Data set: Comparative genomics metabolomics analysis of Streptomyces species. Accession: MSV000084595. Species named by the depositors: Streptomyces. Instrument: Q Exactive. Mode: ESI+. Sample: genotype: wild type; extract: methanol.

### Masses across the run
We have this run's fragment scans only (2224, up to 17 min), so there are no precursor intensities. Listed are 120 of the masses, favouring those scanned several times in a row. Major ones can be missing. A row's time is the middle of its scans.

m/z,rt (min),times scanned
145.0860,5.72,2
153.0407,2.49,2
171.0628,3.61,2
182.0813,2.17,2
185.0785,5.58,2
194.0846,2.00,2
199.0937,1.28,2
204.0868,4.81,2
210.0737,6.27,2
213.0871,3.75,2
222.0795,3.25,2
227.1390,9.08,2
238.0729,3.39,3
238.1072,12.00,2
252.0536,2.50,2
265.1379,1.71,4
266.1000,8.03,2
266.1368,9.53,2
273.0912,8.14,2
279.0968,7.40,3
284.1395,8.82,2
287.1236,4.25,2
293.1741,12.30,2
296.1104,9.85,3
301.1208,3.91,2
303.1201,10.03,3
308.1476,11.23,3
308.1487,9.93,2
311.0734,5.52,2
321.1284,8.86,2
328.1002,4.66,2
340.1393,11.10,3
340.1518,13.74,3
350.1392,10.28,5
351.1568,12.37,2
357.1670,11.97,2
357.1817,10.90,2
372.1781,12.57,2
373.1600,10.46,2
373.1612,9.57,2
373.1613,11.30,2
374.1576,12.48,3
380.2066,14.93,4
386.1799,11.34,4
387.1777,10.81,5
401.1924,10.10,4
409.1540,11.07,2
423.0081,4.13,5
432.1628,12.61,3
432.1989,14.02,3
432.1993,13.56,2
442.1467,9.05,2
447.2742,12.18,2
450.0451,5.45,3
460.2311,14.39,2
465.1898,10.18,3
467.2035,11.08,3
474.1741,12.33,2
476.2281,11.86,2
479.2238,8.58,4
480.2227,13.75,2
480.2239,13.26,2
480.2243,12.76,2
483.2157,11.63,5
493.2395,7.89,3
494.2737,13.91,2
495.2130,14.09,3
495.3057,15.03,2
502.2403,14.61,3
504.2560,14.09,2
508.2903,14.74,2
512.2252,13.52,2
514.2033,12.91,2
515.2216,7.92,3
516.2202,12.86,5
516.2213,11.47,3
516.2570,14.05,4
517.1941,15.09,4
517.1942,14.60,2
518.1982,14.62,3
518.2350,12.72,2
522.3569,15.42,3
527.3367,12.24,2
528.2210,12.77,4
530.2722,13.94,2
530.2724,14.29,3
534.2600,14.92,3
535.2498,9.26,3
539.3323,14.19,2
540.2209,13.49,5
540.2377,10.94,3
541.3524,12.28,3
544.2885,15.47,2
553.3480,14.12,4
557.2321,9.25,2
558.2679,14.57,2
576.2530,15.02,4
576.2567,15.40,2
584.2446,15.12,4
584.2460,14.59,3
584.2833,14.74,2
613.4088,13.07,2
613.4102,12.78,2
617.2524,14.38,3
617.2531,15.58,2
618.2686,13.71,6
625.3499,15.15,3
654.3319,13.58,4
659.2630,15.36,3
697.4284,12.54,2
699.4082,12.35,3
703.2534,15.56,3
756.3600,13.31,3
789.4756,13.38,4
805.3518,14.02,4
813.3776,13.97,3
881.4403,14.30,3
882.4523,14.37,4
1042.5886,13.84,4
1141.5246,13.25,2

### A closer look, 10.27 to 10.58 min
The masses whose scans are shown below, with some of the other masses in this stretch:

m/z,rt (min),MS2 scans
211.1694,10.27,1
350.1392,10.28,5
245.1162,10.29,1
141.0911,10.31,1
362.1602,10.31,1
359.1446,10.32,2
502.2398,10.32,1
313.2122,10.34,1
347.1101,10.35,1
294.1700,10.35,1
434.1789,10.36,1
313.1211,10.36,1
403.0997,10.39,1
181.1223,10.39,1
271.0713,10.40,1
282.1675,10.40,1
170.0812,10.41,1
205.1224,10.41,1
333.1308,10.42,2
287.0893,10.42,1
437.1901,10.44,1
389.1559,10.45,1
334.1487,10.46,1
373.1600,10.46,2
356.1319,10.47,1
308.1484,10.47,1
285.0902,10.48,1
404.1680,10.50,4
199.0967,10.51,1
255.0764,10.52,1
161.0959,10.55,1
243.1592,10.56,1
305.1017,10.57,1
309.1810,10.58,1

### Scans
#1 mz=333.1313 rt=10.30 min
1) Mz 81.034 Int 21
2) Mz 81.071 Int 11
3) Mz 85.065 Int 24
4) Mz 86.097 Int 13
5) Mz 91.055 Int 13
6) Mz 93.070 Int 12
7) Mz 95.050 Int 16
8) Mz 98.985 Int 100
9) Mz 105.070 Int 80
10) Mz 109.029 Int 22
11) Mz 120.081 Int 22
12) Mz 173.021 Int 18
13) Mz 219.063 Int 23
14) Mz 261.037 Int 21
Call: By mass alone: 120.081 C8H10N+, 109.029 C6H5O2+, 105.070 C8H9+, 95.050 C6H7O+, 93.070 C7H9+, 91.055 C7H7+, 86.097 C5H12N+, 85.065 C5H9O+, 81.071 C6H9+, 81.034 C5H5O+. Possible markers: 120.081 (phenylalanine immonium). No confident formula. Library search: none.

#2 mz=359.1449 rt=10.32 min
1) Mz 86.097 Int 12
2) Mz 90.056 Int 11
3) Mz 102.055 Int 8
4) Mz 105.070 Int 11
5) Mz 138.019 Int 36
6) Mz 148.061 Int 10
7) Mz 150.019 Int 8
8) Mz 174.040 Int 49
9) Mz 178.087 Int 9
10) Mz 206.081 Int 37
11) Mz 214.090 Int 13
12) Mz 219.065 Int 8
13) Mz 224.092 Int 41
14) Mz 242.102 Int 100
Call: Ion formula probably C15H23N2O8+.
Peaks:
- 86.097 = C5H12N+
- 90.056 = C3H8NO2+
- 102.055 = C4H8NO2+
- 105.070 = C8H9+
- 138.019 = C6H4NO3+
- 148.061 = C5H10NO4+
- 150.019 = C7H4NO3+
- 174.040 = C6H8NO5+
- 178.087 = C10H12NO2+
- 206.081 = C11H12NO3+
- 219.065 = C12H11O4+
- 224.092 = C11H14NO4+
- 242.102 = C11H16NO5+

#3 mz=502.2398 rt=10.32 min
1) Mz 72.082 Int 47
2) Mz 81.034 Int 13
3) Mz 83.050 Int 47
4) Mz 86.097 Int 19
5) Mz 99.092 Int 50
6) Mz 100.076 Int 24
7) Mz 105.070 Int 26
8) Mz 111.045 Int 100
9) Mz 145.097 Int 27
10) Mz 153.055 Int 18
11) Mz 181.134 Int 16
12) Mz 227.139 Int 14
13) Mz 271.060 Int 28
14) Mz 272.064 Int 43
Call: By mass alone: 153.055 C8H9O3+, 145.097 C6H13N2O2+, 111.045 C6H7O2+, 105.070 C8H9+, 100.076 C5H10NO+, 99.092 C5H11N2+, 86.097 C5H12N+, 83.050 C5H7O+, 81.034 C5H5O+. Possible markers: 86.097 (leucine or isoleucine immonium). No confident formula. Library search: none.

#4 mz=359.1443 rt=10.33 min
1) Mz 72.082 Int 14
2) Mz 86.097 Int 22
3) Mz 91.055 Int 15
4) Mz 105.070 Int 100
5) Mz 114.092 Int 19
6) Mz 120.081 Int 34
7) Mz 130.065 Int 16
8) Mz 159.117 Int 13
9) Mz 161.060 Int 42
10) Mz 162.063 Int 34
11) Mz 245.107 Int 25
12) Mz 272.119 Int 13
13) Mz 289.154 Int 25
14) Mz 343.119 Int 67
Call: C15H23N2O8+; most likely C15H22N2O8 as [M+H]+. No structure assigned. A better scan would help confirm this.
Peaks:
- 72.082 = C4H10N+
- 86.097 = C5H12N+
- 91.055 = C7H7+
- 105.070 = C8H9+
- 114.092 = C6H12NO+
- 120.081 = C8H10N+
- 130.065 = C9H8N+
- 159.117 = C12H15+
- 161.060 = C10H9O2+

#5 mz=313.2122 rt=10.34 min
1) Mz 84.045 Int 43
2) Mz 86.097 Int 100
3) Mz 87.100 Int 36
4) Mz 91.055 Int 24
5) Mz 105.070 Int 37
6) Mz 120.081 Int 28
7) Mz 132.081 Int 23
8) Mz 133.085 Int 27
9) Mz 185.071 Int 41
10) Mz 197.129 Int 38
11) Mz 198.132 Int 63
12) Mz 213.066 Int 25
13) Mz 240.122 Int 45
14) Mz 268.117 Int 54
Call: Ion formula probably C16H29N2O4+.
Peaks:
- 84.045 = C4H6NO+
- 86.097 = C5H12N+
- 91.055 = C7H7+
- 105.070 = C8H9+
- 120.081 = C8H10N+
- 132.081 = C9H10N+
- 197.129 = C10H17N2O2+

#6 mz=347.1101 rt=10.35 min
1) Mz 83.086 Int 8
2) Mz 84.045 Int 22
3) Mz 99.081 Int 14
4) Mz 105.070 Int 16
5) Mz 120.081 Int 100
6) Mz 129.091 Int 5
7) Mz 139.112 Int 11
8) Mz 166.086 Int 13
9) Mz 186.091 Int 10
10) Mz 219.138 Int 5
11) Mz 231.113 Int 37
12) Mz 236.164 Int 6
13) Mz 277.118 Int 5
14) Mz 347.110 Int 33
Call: By mass alone: 139.112 C9H15O+, 129.091 C7H13O2+, 120.081 C8H10N+, 105.070 C8H9+, 99.081 C6H11O+, 84.045 C4H6NO+, 83.086 C6H11+. Possible markers: 120.081 (phenylalanine immonium), 84.045 (glutamate or glutamine fragment). No confident formula. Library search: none.

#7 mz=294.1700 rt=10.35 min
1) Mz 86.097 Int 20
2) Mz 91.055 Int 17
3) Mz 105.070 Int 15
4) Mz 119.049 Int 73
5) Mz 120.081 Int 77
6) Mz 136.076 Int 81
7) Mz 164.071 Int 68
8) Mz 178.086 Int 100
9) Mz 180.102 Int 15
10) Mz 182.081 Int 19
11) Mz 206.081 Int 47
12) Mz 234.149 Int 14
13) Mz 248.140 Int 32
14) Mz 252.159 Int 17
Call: Ion formula C16H24NO4+; adduct and structure open. Class: Carboxylic acids and derivatives.
Peaks:
- 86.097 = C5H12N+
- 91.055 = C7H7+
- 105.070 = C8H9+
- 119.049 = C8H7O+
- 120.081 = C8H10N+
- 136.076 = C8H10NO+
- 164.071 = C9H10NO2+
- 178.086 = C10H12NO2+
- 180.102 = C10H14NO2+
- 182.081 = C9H12NO3+
- 206.081 = C11H12NO3+
- 234.149 = C14H20NO2+
- 252.159 = C14H22NO3+

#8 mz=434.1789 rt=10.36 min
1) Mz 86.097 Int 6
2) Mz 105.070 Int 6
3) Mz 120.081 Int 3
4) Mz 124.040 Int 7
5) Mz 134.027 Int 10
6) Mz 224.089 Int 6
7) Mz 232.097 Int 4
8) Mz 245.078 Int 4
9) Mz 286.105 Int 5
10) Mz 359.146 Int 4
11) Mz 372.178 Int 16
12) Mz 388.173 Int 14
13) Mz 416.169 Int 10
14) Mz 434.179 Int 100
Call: C20H29NNaO8+; most likely C20H29NO8 as [M+Na]+. No structure assigned.
Peaks:
- 86.097 = C5H12N+
- 105.070 = C8H9+
- 120.081 = C8H10N+
- 124.040 = C6H6NO2+
- 224.089 = C9H15NNaO4+
- 232.097 = C13H14NO3+
- 245.078 = C12H14NaO4+
- 286.105 = C14H17NNaO4+
- 359.146 = C18H24NaO6+
- 372.178 = C19H27NNaO5+
- 388.173 = C19H27NNaO6+
- 416.169 = C20H27NNaO7+
- 434.179 = C20H29NNaO8+ precursor

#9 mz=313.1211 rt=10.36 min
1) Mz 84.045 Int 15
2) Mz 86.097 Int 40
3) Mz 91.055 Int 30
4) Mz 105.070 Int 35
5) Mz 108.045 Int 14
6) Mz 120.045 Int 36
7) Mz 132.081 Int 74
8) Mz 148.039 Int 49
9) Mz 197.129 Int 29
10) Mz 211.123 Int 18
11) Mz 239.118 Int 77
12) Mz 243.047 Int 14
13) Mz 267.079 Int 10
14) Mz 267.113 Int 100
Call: Precursor loses C2H6O to 267.079. By mass alone: 132.081 C9H10N+, 108.045 C6H6NO+, 105.070 C8H9+, 91.055 C7H7+, 86.097 C5H12N+, 84.045 C4H6NO+. Possible markers: 91.055 (benzyl or tropylium), 86.097 (leucine or isoleucine immonium), 84.045 (glutamate or glutamine fragment). No confident formula. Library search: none.

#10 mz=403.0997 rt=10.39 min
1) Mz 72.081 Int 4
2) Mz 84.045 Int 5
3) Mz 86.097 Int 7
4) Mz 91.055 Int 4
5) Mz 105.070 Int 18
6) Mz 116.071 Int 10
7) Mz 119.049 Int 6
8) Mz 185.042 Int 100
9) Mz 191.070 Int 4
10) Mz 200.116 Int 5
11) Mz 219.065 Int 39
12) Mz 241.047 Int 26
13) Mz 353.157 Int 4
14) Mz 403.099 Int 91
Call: Precursor loses C6H10O5 to 241.047. Formula candidates: C16H23N2O6S2+ 0.57. Top candidate: [M+H]+ of C16H22N2O6S2. Assuming C16H23N2O6S2+: fragments: 241.047 C10H13N2OS2+, 219.065 C12H11O4+, 191.070 C11H11O3+, 119.049 C8H7O+, 116.071 C5H10NO2+, 105.070 C8H9+, 91.055 C7H7+, 86.097 C5H12N+, 84.045 C4H6NO+, 72.081 C4H10N+. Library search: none.

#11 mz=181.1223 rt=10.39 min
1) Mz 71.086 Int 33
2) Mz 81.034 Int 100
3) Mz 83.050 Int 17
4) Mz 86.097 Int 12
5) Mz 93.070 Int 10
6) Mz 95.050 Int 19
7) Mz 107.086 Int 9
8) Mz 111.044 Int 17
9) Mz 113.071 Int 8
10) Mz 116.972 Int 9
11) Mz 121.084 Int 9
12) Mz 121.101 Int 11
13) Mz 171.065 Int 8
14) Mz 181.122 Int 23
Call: Formula only (level 4): ion C11H17O2+; adduct uncertain.
Peaks:
- 71.086 = C5H11+
- 81.034 = C5H5O+
- 83.050 = C5H7O+
- 93.070 = C7H9+
- 95.050 = C6H7O+
- 107.086 = C8H11+
- 111.044 = C6H7O2+
- 121.101 = C9H13+
- 181.122 = C11H17O2+ precursor

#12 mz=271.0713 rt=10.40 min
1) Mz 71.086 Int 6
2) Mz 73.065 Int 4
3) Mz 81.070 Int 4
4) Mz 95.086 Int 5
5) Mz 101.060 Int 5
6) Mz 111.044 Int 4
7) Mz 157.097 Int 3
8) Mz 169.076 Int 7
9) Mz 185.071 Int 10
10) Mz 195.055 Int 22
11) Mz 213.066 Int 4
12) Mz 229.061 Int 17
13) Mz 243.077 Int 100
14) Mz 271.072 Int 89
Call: C14H11N2O4+; most likely C14H10N2O4 as [M+H]+. No structure assigned.
Peaks:
- 169.076 = C11H9N2+
- 185.071 = C11H9N2O+
- 195.055 = C12H7N2O+
- 213.066 = C12H9N2O2+
- 229.061 = C12H9N2O3+
- 243.077 = C13H11N2O3+
- 271.072 = C14H11N2O4+ precursor
Structure candidates for C14H10N2O4 [M+H]+, most likely first:
- O=C(O)c1cc2c([nH]c3ccccc32)c(C(=O)CO)n1 (in silico) (0.21)
- other (0.79)

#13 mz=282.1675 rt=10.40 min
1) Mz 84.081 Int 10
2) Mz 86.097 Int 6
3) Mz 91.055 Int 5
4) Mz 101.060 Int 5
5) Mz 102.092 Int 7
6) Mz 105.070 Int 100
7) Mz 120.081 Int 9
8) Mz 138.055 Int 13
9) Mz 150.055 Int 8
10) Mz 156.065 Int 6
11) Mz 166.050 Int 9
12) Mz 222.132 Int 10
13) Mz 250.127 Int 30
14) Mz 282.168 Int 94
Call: By mass alone: 102.092 C5H12NO+, 101.060 C5H9O2+, 86.097 C5H12N+, 84.081 C5H10N+. No confident formula. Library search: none.

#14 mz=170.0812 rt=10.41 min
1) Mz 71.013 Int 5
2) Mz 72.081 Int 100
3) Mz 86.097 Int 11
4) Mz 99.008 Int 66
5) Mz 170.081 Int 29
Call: Ion formula C8H12NO3+; adduct and structure open.
Peaks:
- 71.013 = C3H3O2+
- 72.081 = C4H10N+
- 86.097 = C5H12N+
- 99.008 = C4H3O3+
- 170.081 = C8H12NO3+ precursor

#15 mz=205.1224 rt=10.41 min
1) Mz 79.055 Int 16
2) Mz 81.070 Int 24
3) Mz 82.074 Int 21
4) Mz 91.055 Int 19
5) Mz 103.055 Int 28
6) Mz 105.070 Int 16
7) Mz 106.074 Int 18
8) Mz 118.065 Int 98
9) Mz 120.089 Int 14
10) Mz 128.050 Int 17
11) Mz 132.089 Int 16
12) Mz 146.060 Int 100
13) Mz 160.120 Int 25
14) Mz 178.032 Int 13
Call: Ion formula probably C13H17O2+. Some main peaks are unassigned, so the spectrum may be mixed.

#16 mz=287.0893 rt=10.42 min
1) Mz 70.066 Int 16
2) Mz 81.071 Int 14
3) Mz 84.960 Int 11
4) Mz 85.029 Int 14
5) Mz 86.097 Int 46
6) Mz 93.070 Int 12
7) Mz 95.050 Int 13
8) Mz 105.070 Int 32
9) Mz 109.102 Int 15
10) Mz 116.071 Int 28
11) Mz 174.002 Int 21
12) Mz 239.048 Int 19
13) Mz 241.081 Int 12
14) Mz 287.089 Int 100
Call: By mass alone: 116.071 C5H10NO2+, 109.102 C8H13+, 105.070 C8H9+, 95.050 C6H7O+, 93.070 C7H9+, 86.097 C5H12N+, 85.029 C4H5O2+, 81.071 C6H9+. Possible markers: 86.097 (leucine or isoleucine immonium). Formula candidates: C12H19N2O2S2+ 0.25. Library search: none.

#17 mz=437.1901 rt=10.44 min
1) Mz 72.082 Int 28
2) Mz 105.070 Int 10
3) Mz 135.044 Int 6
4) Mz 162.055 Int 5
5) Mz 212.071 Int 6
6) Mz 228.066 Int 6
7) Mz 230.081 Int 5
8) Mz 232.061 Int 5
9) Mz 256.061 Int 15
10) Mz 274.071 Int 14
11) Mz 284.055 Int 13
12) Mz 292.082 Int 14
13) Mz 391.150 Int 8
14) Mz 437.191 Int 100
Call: Precursor loses C2H6O to 391.150. By mass alone: 105.070 C8H9+. No confident formula. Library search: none.

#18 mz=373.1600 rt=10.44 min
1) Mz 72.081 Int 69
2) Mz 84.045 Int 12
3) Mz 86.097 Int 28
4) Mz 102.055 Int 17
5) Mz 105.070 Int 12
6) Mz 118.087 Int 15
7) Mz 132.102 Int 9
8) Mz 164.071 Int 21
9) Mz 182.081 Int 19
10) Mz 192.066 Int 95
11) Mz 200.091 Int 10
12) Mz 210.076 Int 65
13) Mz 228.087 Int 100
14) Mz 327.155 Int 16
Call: Precursor loses CH2O2 to 327.155. Formula candidates: C16H25N2O8+ 0.70. Top candidate: [M+H]+ of C16H24N2O8. Assuming C16H25N2O8+: assigned product ions: 327.155 C15H23N2O6+, 228.087 C10H14NO5+, 210.076 C10H12NO4+, 200.091 C9H14NO4+, 192.066 C10H10NO3+, 182.081 C9H12NO3+, 164.071 C9H10NO2+, 132.102 C6H14NO2+, 118.087 C5H12NO2+, 105.070 C8H9+, 102.055 C4H8NO2+, 86.097 C5H12N+, 84.045 C4H6NO+, 72.081 C4H10N+. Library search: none.

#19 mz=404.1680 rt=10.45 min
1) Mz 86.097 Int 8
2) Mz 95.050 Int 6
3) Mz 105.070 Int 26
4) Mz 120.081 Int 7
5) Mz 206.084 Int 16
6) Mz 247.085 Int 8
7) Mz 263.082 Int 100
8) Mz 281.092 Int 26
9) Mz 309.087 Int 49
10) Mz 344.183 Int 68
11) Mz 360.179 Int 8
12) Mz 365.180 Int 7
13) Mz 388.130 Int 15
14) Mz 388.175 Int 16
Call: Ion formula probably C19H27NNaO7+. Another ion of the same compound would help confirm this.

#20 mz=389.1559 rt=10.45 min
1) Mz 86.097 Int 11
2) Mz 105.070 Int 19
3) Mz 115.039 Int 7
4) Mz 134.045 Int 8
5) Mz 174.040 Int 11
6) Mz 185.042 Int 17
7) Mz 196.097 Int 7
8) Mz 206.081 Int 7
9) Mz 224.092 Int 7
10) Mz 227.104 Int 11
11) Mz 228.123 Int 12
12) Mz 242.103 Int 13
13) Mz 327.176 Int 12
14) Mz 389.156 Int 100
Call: Precursor loses C6H10O5 to 227.104. By mass alone: 115.039 C5H7O3+, 105.070 C8H9+, 86.097 C5H12N+. Possible markers: 86.097 (leucine or isoleucine immonium). No confident formula. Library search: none.

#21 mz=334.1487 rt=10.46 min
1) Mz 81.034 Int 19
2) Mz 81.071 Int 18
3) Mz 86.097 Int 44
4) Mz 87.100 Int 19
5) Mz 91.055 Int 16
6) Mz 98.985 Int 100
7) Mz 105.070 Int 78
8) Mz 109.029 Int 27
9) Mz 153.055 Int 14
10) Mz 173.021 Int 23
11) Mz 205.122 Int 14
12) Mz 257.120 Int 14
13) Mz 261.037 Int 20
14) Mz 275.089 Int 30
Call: By mass alone: 153.055 C8H9O3+, 109.029 C6H5O2+, 105.070 C8H9+, 91.055 C7H7+, 86.097 C5H12N+, 81.071 C6H9+, 81.034 C5H5O+. Possible markers: 91.055 (benzyl or tropylium), 86.097 (leucine or isoleucine immonium). No confident formula. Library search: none.

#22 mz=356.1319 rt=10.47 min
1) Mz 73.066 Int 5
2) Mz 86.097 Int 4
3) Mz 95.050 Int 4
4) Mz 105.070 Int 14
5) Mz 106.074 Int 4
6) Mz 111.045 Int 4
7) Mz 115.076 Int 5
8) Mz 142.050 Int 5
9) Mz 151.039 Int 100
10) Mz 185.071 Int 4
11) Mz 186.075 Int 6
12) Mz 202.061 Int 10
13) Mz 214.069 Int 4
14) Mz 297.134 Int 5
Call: By mass alone: 142.050 C6H8NO3+, 105.070 C8H9+. No confident formula. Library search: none.

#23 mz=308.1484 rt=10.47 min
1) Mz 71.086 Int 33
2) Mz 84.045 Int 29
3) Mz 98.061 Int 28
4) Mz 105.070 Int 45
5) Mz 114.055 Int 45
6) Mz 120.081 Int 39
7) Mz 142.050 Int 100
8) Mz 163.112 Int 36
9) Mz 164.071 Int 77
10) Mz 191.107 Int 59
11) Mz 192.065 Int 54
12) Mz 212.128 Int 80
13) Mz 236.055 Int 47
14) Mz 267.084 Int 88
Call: Precursor loses C8H13NO5 to 105.070. By mass alone: 163.112 C11H15O+, 142.050 C6H8NO3+, 120.081 C8H10N+, 114.055 C5H8NO2+, 105.070 C8H9+, 98.061 C5H8NO+, 84.045 C4H6NO+, 71.086 C5H11+. Possible markers: 120.081 (phenylalanine immonium), 84.045 (glutamate or glutamine fragment). No confident formula. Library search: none.

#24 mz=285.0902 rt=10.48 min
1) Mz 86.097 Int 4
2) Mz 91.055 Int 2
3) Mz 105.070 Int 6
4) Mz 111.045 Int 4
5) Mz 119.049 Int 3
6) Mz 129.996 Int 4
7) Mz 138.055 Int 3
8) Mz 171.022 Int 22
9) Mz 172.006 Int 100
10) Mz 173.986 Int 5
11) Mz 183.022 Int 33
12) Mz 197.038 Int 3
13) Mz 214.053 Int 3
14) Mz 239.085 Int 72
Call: C12H17N2O4S+; most likely C12H16N2O4S as [M+H]+. No structure assigned. Class: Carboxylic acids and derivatives.
Peaks:
- 105.070 = C8H9+
- 111.045 = C6H7O2+
- 129.996 = C4H4NO2S+
- 171.022 = C6H7N2O2S+
- 172.006 = C6H6NO3S+
- 173.986 = C5H4NO4S+
- 183.022 = C7H7N2O2S+
- 239.085 = C11H15N2O2S+

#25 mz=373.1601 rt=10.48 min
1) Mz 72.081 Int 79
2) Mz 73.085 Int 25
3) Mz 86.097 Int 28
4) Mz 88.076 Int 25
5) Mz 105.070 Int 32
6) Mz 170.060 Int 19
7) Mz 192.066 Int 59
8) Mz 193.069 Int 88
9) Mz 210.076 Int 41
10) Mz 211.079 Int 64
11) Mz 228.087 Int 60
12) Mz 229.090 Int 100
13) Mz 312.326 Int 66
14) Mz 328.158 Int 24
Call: By mass alone: 105.070 C8H9+, 88.076 C4H10NO+, 86.097 C5H12N+, 72.081 C4H10N+. Possible markers: 86.097 (leucine or isoleucine immonium). No confident formula. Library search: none.

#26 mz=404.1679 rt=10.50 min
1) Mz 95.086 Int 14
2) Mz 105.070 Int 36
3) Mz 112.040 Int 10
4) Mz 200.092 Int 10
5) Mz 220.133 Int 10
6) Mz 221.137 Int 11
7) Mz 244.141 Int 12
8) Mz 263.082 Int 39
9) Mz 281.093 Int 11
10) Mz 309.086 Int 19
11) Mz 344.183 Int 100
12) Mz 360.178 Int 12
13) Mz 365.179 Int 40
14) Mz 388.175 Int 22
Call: Precursor loses CO2 to 360.178. By mass alone: 112.040 C5H6NO2+, 105.070 C8H9+, 95.086 C7H11+. No confident formula. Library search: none.

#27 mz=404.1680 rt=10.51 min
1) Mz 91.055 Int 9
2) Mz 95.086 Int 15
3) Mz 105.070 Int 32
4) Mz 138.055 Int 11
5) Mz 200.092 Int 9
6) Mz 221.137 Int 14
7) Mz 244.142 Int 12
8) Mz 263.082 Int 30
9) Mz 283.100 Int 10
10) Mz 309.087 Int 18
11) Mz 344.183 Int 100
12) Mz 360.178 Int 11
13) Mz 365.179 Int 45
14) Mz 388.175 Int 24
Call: Precursor loses CO2 to 360.178. By mass alone: 138.055 C7H8NO2+, 105.070 C8H9+, 95.086 C7H11+, 91.055 C7H7+. No confident formula. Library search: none.

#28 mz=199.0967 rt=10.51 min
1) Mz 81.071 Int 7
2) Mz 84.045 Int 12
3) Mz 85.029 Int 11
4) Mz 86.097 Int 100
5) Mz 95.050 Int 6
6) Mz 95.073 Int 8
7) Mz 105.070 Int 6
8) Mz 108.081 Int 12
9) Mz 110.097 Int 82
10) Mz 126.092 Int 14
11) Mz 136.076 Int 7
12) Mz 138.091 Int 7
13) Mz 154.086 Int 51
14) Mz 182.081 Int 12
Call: By mass alone: 154.086 C8H12NO2+, 138.091 C8H12NO+, 136.076 C8H10NO+, 126.092 C7H12NO+, 108.081 C7H10N+, 105.070 C8H9+, 95.050 C6H7O+, 85.029 C4H5O2+, 81.071 C6H9+. No confident formula. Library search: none.

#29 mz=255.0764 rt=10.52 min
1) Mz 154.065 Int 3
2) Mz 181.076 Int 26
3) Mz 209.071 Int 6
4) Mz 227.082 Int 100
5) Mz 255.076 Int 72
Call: Ion formula C14H11N2O3+; adduct and structure open.
Peaks:
- 181.076 = C12H9N2+
- 209.071 = C13H9N2O+
- 227.082 = C13H11N2O2+
- 255.076 = C14H11N2O3+ precursor

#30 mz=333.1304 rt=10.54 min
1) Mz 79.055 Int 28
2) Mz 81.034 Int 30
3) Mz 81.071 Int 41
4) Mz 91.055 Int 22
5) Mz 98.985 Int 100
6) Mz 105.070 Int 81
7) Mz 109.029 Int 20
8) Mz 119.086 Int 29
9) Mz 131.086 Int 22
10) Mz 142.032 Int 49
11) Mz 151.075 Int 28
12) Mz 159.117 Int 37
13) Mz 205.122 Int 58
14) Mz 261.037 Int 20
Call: By mass alone: 159.117 C12H15+, 131.086 C10H11+, 119.086 C9H11+, 109.029 C6H5O2+, 105.070 C8H9+, 91.055 C7H7+, 81.071 C6H9+, 81.034 C5H5O+, 79.055 C6H7+. Possible markers: 91.055 (benzyl or tropylium). No confident formula. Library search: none.

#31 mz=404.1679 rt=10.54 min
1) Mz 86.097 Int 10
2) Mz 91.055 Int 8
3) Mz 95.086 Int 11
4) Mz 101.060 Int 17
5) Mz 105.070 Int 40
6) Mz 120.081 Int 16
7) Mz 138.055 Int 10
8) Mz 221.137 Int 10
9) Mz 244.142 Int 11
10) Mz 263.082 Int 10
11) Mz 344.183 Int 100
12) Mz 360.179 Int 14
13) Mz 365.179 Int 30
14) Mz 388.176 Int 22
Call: C19H27NNaO7+; most likely C19H27NO7 as [M+Na]+. No structure assigned. Another ion of the same compound would help confirm this.
Peaks:
- 86.097 = C5H12N+
- 91.055 = C7H7+
- 95.086 = C7H11+
- 101.060 = C5H9O2+
- 105.070 = C8H9+
- 120.081 = C8H10N+
- 138.055 = C7H8NO2+
- 360.179 = C18H27NNaO5+

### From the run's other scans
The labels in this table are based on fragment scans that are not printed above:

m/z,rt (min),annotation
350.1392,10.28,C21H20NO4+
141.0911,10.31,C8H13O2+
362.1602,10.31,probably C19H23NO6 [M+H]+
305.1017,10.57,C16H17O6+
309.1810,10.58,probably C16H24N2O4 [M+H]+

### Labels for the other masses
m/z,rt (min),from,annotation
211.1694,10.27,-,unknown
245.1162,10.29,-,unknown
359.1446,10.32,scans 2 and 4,probably C15H22N2O8 [M+H]+
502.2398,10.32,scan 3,unknown
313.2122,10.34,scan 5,tentatively C16H29N2O4+
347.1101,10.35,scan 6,unknown
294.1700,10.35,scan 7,C16H24NO4+
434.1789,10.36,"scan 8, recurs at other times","probably C20H29NO8 [M+Na]+ (perhaps background, or a peak's tail)"
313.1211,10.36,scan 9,unknown
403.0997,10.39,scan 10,unknown
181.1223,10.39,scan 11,C11H17O2+
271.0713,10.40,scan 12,probably C14H10N2O4 [M+H]+
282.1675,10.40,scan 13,unknown
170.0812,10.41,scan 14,C8H12NO3+
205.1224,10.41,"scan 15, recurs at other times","tentatively C13H17O2+ (the spectrum may be mixed) (perhaps background, or a peak's tail)"
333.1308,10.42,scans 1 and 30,unknown
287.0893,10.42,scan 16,unknown
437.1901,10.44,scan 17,unknown
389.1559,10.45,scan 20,unknown
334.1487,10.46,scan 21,unknown
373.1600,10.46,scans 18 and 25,unknown
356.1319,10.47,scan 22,unknown
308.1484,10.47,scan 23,unknown
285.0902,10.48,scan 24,probably C12H16N2O4S [M+H]+
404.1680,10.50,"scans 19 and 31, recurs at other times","probably C19H27NO7 [M+Na]+ (perhaps background, or a peak's tail)"
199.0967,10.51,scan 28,unknown
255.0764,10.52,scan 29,C14H11N2O3+
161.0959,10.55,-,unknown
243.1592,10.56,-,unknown